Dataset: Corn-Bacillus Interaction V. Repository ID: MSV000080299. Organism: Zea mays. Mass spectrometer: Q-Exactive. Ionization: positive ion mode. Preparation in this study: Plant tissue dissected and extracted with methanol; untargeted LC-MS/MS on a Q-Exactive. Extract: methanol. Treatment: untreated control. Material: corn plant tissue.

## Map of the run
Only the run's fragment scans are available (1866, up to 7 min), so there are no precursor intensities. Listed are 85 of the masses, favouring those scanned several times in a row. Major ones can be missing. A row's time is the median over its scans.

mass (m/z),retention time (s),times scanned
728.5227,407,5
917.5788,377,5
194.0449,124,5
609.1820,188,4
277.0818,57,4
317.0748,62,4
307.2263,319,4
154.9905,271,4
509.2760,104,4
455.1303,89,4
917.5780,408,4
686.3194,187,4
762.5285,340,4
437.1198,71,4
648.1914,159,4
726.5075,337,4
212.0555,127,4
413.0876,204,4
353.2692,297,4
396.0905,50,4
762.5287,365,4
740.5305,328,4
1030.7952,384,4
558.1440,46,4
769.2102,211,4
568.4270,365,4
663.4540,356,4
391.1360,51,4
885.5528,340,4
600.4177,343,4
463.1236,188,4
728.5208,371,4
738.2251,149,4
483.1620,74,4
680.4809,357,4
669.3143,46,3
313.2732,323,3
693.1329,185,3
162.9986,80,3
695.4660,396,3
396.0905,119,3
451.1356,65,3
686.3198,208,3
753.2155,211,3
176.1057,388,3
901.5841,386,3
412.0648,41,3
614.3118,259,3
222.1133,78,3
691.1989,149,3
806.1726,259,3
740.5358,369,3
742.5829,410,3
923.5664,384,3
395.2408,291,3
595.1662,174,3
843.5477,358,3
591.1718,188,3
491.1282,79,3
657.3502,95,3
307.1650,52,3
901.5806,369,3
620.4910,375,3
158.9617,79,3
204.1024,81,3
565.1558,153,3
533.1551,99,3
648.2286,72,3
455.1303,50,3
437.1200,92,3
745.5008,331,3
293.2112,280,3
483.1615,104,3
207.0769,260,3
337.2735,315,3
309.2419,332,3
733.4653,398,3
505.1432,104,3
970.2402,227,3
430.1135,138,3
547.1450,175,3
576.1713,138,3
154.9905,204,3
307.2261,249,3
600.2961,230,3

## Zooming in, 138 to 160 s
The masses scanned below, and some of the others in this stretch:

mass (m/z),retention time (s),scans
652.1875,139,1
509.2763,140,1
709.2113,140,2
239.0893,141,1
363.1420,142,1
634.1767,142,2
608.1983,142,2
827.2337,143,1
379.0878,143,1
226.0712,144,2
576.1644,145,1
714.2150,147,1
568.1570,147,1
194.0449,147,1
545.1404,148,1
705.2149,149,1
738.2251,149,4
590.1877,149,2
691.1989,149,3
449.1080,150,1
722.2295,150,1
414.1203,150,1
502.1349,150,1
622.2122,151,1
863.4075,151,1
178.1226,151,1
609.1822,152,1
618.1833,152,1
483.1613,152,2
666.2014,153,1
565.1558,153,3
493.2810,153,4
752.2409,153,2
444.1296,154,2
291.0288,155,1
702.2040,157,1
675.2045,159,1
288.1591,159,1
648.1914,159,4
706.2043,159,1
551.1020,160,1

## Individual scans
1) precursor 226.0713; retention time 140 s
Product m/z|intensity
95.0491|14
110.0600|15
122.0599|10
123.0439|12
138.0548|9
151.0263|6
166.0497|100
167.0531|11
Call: Formula C10H11NO5, ion [M+H]+. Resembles HDMBOA (COc1ccc2c(c1)OC(O)C(=O)N2OC) but not peak for peak; possibly an isomer.
Peaks:
m/z 166.0497 C8H8NO3+ (loss of C2H4O2)
m/z 138.0548 C7H8NO2+ (loss of C3H4O3)
m/z 122.0599 C7H8NO+ (loss of C3H4O4)
m/z 110.0600 C6H8NO+ (loss of C4H4O4)

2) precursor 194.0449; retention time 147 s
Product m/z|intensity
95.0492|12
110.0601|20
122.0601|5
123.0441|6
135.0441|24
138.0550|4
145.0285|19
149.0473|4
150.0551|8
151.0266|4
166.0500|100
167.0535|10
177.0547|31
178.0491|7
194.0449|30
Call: Ion formula C9H8NO4+; adduct and structure open. May be an in-source fragment.
Peaks:
m/z 194.0449 C9H8NO4+ precursor
m/z 166.0500 C8H8NO3+ (loss of CO)
m/z 150.0551 C8H8NO2+ (loss of CO2)
m/z 138.0550 C7H8NO2+ (loss of C2O2)
m/z 135.0441 C8H7O2+ (loss of CHNO2)
m/z 123.0441 C7H7O2+ (loss of C2HNO2)
m/z 122.0601 C7H8NO+ (loss of C2O3)
m/z 110.0601 C6H8NO+ (loss of C3O3)
m/z 95.0492 C6H7O+ (loss of C3HNO3)

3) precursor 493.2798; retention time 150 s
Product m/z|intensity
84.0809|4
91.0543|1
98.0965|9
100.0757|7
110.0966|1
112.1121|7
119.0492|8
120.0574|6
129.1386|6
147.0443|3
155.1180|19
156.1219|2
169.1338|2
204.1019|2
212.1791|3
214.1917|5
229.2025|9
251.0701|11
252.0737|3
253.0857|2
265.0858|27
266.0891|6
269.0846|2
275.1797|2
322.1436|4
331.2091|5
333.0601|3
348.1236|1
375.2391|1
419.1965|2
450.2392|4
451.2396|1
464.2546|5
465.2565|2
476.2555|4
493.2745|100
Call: Ranked ion formulas (unconfirmed): C28H37N4O4+ 0.33. Small ions: 169.1338 C9H17N2O+, 155.1180 C8H15N2O+, 129.1386 C7H17N2+, 112.1121 C7H14N+, 110.0966 C7H12N+, 100.0757 C5H10NO+, 98.0965 C6H12N+, 84.0809 C5H10N+.

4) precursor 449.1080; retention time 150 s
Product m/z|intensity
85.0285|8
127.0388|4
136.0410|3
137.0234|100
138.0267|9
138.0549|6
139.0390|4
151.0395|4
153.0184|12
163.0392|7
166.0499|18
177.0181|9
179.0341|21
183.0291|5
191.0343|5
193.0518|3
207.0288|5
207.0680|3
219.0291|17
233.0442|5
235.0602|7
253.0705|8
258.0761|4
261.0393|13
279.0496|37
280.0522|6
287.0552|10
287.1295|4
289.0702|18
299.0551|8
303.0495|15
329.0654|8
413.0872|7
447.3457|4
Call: Ion formula C21H21O11+; adduct and structure open.
Peaks:
m/z 413.0872 C21H17O9+ (loss of 2 H2O)
m/z 329.0654 C17H13O7+ (loss of C4H8O4)
m/z 303.0495 C15H11O7+ (loss of C6H10O4)
m/z 299.0551 C16H11O6+ (loss of C5H10O5)
m/z 289.0702 C15H13O6+ (loss of C6H8O5)
m/z 287.0552 C15H11O6+ (loss of C6H10O5)
m/z 279.0496 C13H11O7+ (loss of C8H10O4)
m/z 261.0393 C13H9O6+ (loss of C8H12O5)
m/z 253.0705 C12H13O6+ (loss of C9H8O5)
m/z 235.0602 C12H11O5+
m/z 233.0442 C12H9O5+
m/z 219.0291 C11H7O5+
m/z 207.0288 C10H7O5+
m/z 191.0343 C10H7O4+
m/z 183.0291 C8H7O5+
m/z 179.0341 C9H7O4+
m/z 177.0181 C9H5O4+
m/z 163.0392 C9H7O3+
m/z 153.0184 C7H5O4+
m/z 139.0390 C7H7O3+
m/z 137.0234 C7H5O3+
m/z 85.0285 C4H5O2+

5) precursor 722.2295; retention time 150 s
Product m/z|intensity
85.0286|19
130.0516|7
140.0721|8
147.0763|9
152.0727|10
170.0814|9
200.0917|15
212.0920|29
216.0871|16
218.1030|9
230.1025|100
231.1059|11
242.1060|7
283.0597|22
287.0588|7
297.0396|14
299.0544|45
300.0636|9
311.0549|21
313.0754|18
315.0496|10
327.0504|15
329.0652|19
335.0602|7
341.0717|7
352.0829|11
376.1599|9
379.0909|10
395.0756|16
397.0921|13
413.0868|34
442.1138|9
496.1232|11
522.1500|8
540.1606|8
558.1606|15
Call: Best ion formula, uncertain: C33H40NO17+.
Peaks:
m/z 558.1606 C27H28NO12+ (loss of C6H12O5)
m/z 496.1232 C25H22NO10+
m/z 442.1138 C22H20NO9+
m/z 413.0868 C21H17O9+
m/z 397.0921 C21H17O8+
m/z 395.0756 C21H15O8+
m/z 379.0909 C17H17NO9+•
m/z 376.1599 C16H26NO9+
m/z 352.0829 C19H14NO6+
m/z 341.0717 C11H17O12+
m/z 335.0602 C12H15O11+
m/z 329.0652 C17H13O7+
m/z 327.0504 C17H11O7+
m/z 315.0496 C16H11O7+
m/z 313.0754 C10H17O11+
m/z 311.0549 C17H11O6+
m/z 299.0544 C16H11O6+
m/z 297.0396 C16H9O6+
m/z 283.0597 C16H11O5+
m/z 230.1025 C10H16NO5+
m/z 218.1030 C9H16NO5+
m/z 216.0871 C9H14NO5+
m/z 212.0920 C10H14NO4+
m/z 200.0917 C9H14NO4+
m/z 170.0814 C8H12NO3+
m/z 85.0286 C4H5O2+
Possible structures for C33H39NO17 [M+H]+ (probability):
CC1OC(OCC2OC(Oc3c(-c4ccccc4O)oc4c(CN5CCCC5C(=O)O)c(O)cc(O)c4c3=O)C(O)C(O)C2O)C(O)C(O)C1O: 14%
not listed: 86%

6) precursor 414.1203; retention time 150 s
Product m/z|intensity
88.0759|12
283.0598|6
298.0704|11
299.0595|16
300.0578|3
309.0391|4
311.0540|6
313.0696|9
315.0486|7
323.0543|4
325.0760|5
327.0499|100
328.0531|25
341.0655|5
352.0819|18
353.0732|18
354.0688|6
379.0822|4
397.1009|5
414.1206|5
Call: Best ion formula, uncertain: C21H20NO8+. A better scan would help confirm this.
Peaks:
m/z 414.1206 C21H20NO8+ precursor
m/z 352.0819 C19H14NO6+ (loss of C2H6O2)
m/z 341.0655 C18H13O7+ (loss of C3H7NO)
m/z 327.0499 C17H11O7+ (loss of C4H9NO)
m/z 315.0486 C16H11O7+ (loss of C5H9NO)
m/z 313.0696 C17H13O6+ (loss of C4H7NO2)
m/z 311.0540 C17H11O6+ (loss of C4H9NO2)
m/z 298.0704 C16H12NO5+ (loss of C5H8O3)
m/z 283.0598 C16H11O5+ (loss of C5H9NO3)
m/z 88.0759 C4H10NO+

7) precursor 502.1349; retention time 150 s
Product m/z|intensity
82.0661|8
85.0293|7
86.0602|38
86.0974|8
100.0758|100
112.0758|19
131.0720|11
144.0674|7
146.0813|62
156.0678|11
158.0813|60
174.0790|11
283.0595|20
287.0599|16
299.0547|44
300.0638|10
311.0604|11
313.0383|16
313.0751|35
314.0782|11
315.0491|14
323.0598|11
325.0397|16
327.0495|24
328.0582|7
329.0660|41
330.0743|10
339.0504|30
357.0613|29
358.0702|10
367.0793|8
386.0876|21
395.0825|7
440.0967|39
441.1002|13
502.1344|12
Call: C24H24NO11+; most likely C24H23NO11 as [M+H]+. No structure assigned.
Peaks:
m/z 502.1344 C24H24NO11+ precursor
m/z 440.0967 C22H18NO9+ (loss of C2H6O2)
m/z 386.0876 C19H16NO8+ (loss of C5H8O3)
m/z 358.0702 C21H12NO5+
m/z 357.0613 C18H13O8+ (loss of C6H11NO3)
m/z 339.0504 C18H11O7+ (loss of C6H13NO4)
m/z 330.0743 C17H14O7+•
m/z 329.0660 C17H13O7+ (loss of C7H11NO4)
m/z 327.0495 C17H11O7+ (loss of C7H13NO4)
m/z 323.0598 C11H15O11+ (loss of C13H9N)
m/z 315.0491 C16H11O7+ (loss of C8H13NO4)
m/z 313.0751 C10H17O11+ (loss of C14H7N)
m/z 311.0604 C10H15O11+ (loss of C14H9N)
m/z 300.0638 C16H12O6+•
m/z 299.0547 C16H11O6+
m/z 287.0599 C8H15O11+
m/z 283.0595 C16H11O5+
m/z 158.0813 C7H12NO3+
m/z 146.0813 C6H12NO3+
m/z 112.0758 C6H10NO+
m/z 100.0758 C5H10NO+
m/z 86.0974 C5H12N+
m/z 86.0602 C4H8NO+
m/z 85.0293 C4H5O2+
m/z 82.0661 C5H8N+

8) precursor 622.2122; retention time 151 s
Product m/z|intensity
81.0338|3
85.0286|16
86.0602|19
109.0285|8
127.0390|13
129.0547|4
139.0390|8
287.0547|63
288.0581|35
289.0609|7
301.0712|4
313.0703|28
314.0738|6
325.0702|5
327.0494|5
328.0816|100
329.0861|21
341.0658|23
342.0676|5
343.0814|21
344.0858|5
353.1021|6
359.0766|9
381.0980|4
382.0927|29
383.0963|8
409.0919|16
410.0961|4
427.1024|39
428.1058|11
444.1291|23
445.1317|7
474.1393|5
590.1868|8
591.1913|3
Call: C29H36NO14+; most likely C29H35NO14 as [M+H]+. No structure assigned.
Peaks:
m/z 590.1868 C28H32NO13+ (loss of CH4O)
m/z 474.1393 C23H24NO10+ (loss of C6H12O4)
m/z 444.1291 C22H22NO9+ (loss of C7H14O5)
m/z 427.1024 C22H19O9+ (loss of C7H17NO5)
m/z 382.0927 C20H16NO7+
m/z 381.0980 C21H17O7+
m/z 359.0766 C18H15O8+
m/z 353.1021 C20H17O6+
m/z 343.0814 C18H15O7+
m/z 341.0658 C18H13O7+
m/z 328.0816 C17H14NO6+
m/z 327.0494 C17H11O7+
m/z 325.0702 C18H13O6+
m/z 313.0703 C17H13O6+
m/z 287.0547 C15H11O6+
m/z 139.0390 C7H7O3+
m/z 129.0547 C6H9O3+
m/z 127.0390 C6H7O3+
m/z 109.0285 C6H5O2+
m/z 86.0602 C4H8NO+
m/z 85.0286 C4H5O2+

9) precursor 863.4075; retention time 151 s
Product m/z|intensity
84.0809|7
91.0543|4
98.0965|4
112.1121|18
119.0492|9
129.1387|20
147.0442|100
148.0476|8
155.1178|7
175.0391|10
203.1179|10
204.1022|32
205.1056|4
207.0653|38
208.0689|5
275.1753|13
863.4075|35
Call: Small ions: 129.1387 C7H17N2+, 112.1121 C7H14N+, 84.0809 C5H10N+.

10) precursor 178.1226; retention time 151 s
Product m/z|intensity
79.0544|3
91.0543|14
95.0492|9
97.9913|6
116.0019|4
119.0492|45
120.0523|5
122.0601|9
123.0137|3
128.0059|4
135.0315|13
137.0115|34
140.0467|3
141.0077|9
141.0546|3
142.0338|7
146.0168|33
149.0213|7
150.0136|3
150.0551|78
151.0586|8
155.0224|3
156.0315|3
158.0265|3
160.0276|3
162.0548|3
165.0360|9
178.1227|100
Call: C11H16NO+; most likely C11H15NO as [M+H]+. No structure assigned.

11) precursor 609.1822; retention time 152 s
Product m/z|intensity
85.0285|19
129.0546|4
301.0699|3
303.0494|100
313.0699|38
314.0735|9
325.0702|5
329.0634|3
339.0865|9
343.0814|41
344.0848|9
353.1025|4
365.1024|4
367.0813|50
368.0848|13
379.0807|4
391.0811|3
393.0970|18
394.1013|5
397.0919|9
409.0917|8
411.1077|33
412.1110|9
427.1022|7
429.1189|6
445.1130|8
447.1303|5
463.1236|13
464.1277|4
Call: [M+H]+ of C28H32O15; a weak lead is COc1cc(-c2cc(=O)c3c(O)c(C4OC(CO)C(O)C(O)C4OC4OC(C)C(O)C(O)C4O)c(O)cc3o2)ccc1O or something close to it.
Peaks:
m/z 463.1236 C22H23O11+ (loss of C6H10O4)
m/z 447.1303 C22H23O10+ (loss of C6H10O5)
m/z 445.1130 C22H21O10+ (loss of C6H12O5)
m/z 429.1189 C22H21O9+ (loss of C6H12O6)
m/z 427.1022 C22H19O9+ (loss of C6H14O6)
m/z 411.1077 C22H19O8+ (loss of C6H14O7)
m/z 397.0919 C21H17O8+
m/z 367.0813 C20H15O7+
m/z 353.1025 C20H17O6+
m/z 343.0814 C18H15O7+
m/z 339.0865 C19H15O6+
m/z 325.0702 C18H13O6+
m/z 313.0699 C17H13O6+
m/z 303.0494 C15H11O7+
m/z 129.0546 C6H9O3+
m/z 85.0285 C4H5O2+

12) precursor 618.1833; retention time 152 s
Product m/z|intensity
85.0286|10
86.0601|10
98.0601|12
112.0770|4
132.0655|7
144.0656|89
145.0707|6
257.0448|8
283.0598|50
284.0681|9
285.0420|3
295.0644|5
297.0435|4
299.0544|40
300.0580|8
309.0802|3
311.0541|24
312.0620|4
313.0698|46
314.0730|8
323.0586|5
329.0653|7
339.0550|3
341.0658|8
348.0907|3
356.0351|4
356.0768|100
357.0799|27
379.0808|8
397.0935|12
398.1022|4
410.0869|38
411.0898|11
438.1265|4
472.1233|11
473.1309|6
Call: C29H32NO14+; most likely C29H31NO14 as [M+H]+. No structure assigned.
Peaks:
m/z 473.1309 C20H25O13+ (loss of C9H7NO)
m/z 472.1233 C23H22NO10+ (loss of C6H10O4)
m/z 438.1265 C16H24NO13+ (loss of C13H8O)
m/z 410.0869 C21H16NO8+
m/z 397.0935 C21H17O8+
m/z 379.0808 C21H15O7+
m/z 356.0768 C18H14NO7+
m/z 341.0658 C18H13O7+
m/z 329.0653 C17H13O7+
m/z 313.0698 C17H13O6+
m/z 311.0541 C17H11O6+
m/z 299.0544 C16H11O6+
m/z 283.0598 C16H11O5+
m/z 257.0448 C14H9O5+
m/z 144.0656 C6H10NO3+
m/z 132.0655 C5H10NO3+
m/z 98.0601 C5H8NO+
m/z 86.0601 C4H8NO+
m/z 85.0286 C4H5O2+

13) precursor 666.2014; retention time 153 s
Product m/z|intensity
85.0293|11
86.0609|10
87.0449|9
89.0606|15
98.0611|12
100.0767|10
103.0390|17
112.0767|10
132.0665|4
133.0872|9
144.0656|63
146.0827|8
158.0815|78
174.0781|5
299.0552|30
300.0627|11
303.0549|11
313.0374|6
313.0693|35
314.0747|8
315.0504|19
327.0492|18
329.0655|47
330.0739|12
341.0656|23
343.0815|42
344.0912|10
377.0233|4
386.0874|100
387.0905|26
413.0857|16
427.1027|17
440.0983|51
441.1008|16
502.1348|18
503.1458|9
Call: Best ion formula, uncertain: C30H36NO16+.
Peaks:
m/z 502.1348 C24H24NO11+ (loss of C6H12O5)
m/z 440.0983 C22H18NO9+
m/z 427.1027 C22H19O9+
m/z 413.0857 C21H17O9+
m/z 386.0874 C19H16NO8+
m/z 344.0912 C21H14NO4+
m/z 343.0815 C18H15O7+
m/z 341.0656 C18H13O7+
m/z 330.0739 C17H14O7+•
m/z 329.0655 C17H13O7+
m/z 327.0492 C17H11O7+
m/z 315.0504 C16H11O7+
m/z 313.0693 C17H13O6+
m/z 303.0549 C8H15O12+
m/z 300.0627 C16H12O6+•
m/z 299.0552 C16H11O6+
m/z 158.0815 C7H12NO3+
m/z 144.0656 C6H10NO3+
m/z 112.0767 C6H10NO+
m/z 103.0390 C4H7O3+
m/z 100.0767 C5H10NO+
m/z 89.0606 C4H9O2+
m/z 87.0449 C4H7O2+
m/z 86.0609 C4H8NO+
m/z 85.0293 C4H5O2+

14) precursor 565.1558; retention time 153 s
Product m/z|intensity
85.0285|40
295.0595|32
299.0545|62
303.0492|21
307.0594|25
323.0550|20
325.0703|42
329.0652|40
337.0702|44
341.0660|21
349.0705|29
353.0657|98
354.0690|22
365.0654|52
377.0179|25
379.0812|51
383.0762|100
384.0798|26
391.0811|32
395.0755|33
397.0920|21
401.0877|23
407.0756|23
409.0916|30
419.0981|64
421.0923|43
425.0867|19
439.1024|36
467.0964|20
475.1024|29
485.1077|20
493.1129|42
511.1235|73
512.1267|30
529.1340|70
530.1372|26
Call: C26H29O14+; most likely C26H28O14 as [M+H]+. No structure assigned. Class: Flavonoids.
Peaks:
m/z 529.1340 C26H25O12+ (loss of 2 H2O)
m/z 511.1235 C26H23O11+ (loss of 3 H2O)
m/z 493.1129 C26H21O10+
m/z 485.1077 C24H21O11+
m/z 475.1024 C26H19O9+
m/z 467.0964 C24H19O10+
m/z 439.1024 C23H19O9+
m/z 421.0923 C23H17O8+
m/z 419.0981 C20H19O10+ (loss of C6H10O4)
m/z 401.0877 C20H17O9+ (loss of C6H12O5)
m/z 397.0920 C21H17O8+ (loss of C5H12O6)
m/z 383.0762 C20H15O8+ (loss of C6H14O6)
m/z 353.0657 C19H13O7+
m/z 341.0660 C18H13O7+
m/z 337.0702 C19H13O6+
m/z 329.0652 C17H13O7+
m/z 325.0703 C18H13O6+
m/z 323.0550 C18H11O6+
m/z 307.0594 C18H11O5+
m/z 303.0492 C15H11O7+
m/z 299.0545 C16H11O6+
m/z 295.0595 C17H11O5+
m/z 85.0285 C4H5O2+

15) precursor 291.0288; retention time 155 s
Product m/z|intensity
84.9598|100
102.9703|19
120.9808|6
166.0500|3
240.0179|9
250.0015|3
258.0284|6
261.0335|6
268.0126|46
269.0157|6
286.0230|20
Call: Likely calcium adduct ion: CaC11H11N2O5+.

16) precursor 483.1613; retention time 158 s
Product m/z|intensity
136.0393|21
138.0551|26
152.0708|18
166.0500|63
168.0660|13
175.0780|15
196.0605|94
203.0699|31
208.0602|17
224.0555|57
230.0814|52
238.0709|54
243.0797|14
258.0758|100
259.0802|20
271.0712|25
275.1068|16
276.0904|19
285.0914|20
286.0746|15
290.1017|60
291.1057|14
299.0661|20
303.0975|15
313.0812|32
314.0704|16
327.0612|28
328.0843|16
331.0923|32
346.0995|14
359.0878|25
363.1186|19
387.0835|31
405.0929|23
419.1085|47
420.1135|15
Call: Best ion formula, uncertain: C21H27N2O11+.
Peaks:
m/z 419.1085 C19H19N2O9+
m/z 405.0929 C18H17N2O9+
m/z 387.0835 C18H15N2O8+
m/z 363.1186 C17H19N2O7+ (loss of C4H8O4)
m/z 346.0995 C13H18N2O9+•
m/z 331.0923 C16H15N2O6+ (loss of C5H12O5)
m/z 314.0704 C9H16NO11+ (loss of C12H11N)
m/z 303.0975 C15H15N2O5+ (loss of C6H12O6)
m/z 290.1017 C15H16NO5+ (loss of C6H11NO6)
m/z 286.0746 C18H10N2O2+•
m/z 285.0914 C20H13O2+
m/z 275.1068 C19H15O2+
m/z 271.0712 C14H11N2O4+
m/z 258.0758 C14H12NO4+
m/z 243.0797 C18H11O+
m/z 238.0709 C11H12NO5+
m/z 230.0814 C13H12NO3+
m/z 224.0555 C10H10NO5+
m/z 208.0602 C10H10NO4+
m/z 203.0699 C12H11O3+
m/z 196.0605 C9H10NO4+
m/z 168.0660 C8H10NO3+
m/z 166.0500 C8H8NO3+
m/z 152.0708 C8H10NO2+
m/z 138.0551 C7H8NO2+
m/z 136.0393 C7H6NO2+

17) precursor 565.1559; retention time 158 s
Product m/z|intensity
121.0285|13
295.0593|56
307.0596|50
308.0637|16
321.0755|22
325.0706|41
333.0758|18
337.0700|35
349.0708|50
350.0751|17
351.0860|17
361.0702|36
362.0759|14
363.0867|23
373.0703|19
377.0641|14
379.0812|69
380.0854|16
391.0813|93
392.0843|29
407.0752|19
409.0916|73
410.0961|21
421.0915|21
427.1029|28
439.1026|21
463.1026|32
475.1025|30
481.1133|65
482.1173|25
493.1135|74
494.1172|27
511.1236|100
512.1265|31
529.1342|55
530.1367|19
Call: [M+H]+ of C26H28O14: Schaftoside, O=c1cc(-c2ccc(O)cc2)oc2c(C3OCC(O)C(O)C3O)c(O)c(C3OC(CO)C(O)C(O)C3O)c(O)c12, or an isomer much like it.
Peaks:
m/z 529.1342 C26H25O12+ (loss of 2 H2O)
m/z 511.1236 C26H23O11+ (loss of 3 H2O)
m/z 493.1135 C26H21O10+
m/z 481.1133 C25H21O10+
m/z 475.1025 C26H19O9+
m/z 463.1026 C25H19O9+
m/z 439.1026 C23H19O9+
m/z 427.1029 C22H19O9+ (loss of C4H10O5)
m/z 421.0915 C23H17O8+
m/z 351.0860 C20H15O6+
m/z 337.0700 C19H13O6+
m/z 325.0706 C18H13O6+
m/z 321.0755 C19H13O5+
m/z 307.0596 C18H11O5+
m/z 295.0593 C17H11O5+
m/z 121.0285 C7H5O2+
Possible structures for C26H28O14 [M+H]+ (probability):
Schaftoside, O=c1cc(-c2ccc(O)cc2)oc2c(C3OCC(O)C(O)C3O)c(O)c(C3OC(CO)C(O)C(O)C3O)c(O)c12: 12%
Isoschaftoside, O=c1cc(-c2ccc(O)cc2)oc2c(C3OC(CO)C(O)C(O)C3O)c(O)c(C3OCC(O)C(O)C3O)c(O)c12: 8%
O=c1c(C2OCC(O)C(O)C2O)c(-c2ccc(O)cc2)oc2cc(O)c(C3OC(CO)C(O)C(O)C3O)c(O)c12: 4%
not listed: 76%

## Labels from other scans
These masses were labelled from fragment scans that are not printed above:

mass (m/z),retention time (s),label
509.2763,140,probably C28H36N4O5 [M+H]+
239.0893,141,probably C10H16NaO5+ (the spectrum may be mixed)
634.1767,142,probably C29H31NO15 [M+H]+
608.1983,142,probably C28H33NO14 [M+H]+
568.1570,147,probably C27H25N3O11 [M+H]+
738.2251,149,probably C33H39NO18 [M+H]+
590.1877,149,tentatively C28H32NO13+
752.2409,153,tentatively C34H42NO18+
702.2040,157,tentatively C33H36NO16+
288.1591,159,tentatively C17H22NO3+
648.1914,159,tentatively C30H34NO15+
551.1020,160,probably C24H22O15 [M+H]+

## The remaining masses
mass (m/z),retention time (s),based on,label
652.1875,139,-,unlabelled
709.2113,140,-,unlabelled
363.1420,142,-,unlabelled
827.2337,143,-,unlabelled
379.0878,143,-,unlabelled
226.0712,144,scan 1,"tentatively HDMBOA or an isomer, C10H11NO5 [M+H]+"
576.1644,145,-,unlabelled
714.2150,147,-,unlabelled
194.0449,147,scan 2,C9H8NO4+
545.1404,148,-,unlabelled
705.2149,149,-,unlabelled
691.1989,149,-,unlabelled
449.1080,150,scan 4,C21H21O11+
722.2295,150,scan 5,tentatively C33H40NO17+
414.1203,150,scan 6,tentatively C21H20NO8+
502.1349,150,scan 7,probably C24H23NO11 [M+H]+
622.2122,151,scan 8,probably C29H35NO14 [M+H]+
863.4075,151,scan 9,unlabelled
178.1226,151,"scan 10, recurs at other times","probably C11H15NO [M+H]+ (perhaps background, or a peak's tail)"
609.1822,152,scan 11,"tentatively COc1cc(-c2cc(=O)c3c(O)c(C4OC(CO)C(O)C(O)C4OC4OC(C)C(O)C(O)C4O)c(O)cc3o2)ccc1O or an isomer, C28H32O15 [M+H]+"
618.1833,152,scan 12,probably C29H31NO14 [M+H]+
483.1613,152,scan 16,tentatively C21H27N2O11+
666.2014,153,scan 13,tentatively C30H36NO16+
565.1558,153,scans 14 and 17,"Schaftoside or an isomer, C26H28O14 [M+H]+"
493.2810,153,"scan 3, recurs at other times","unlabelled (perhaps background, or a peak's tail)"
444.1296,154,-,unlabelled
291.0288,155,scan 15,probably a calcium adduct ion
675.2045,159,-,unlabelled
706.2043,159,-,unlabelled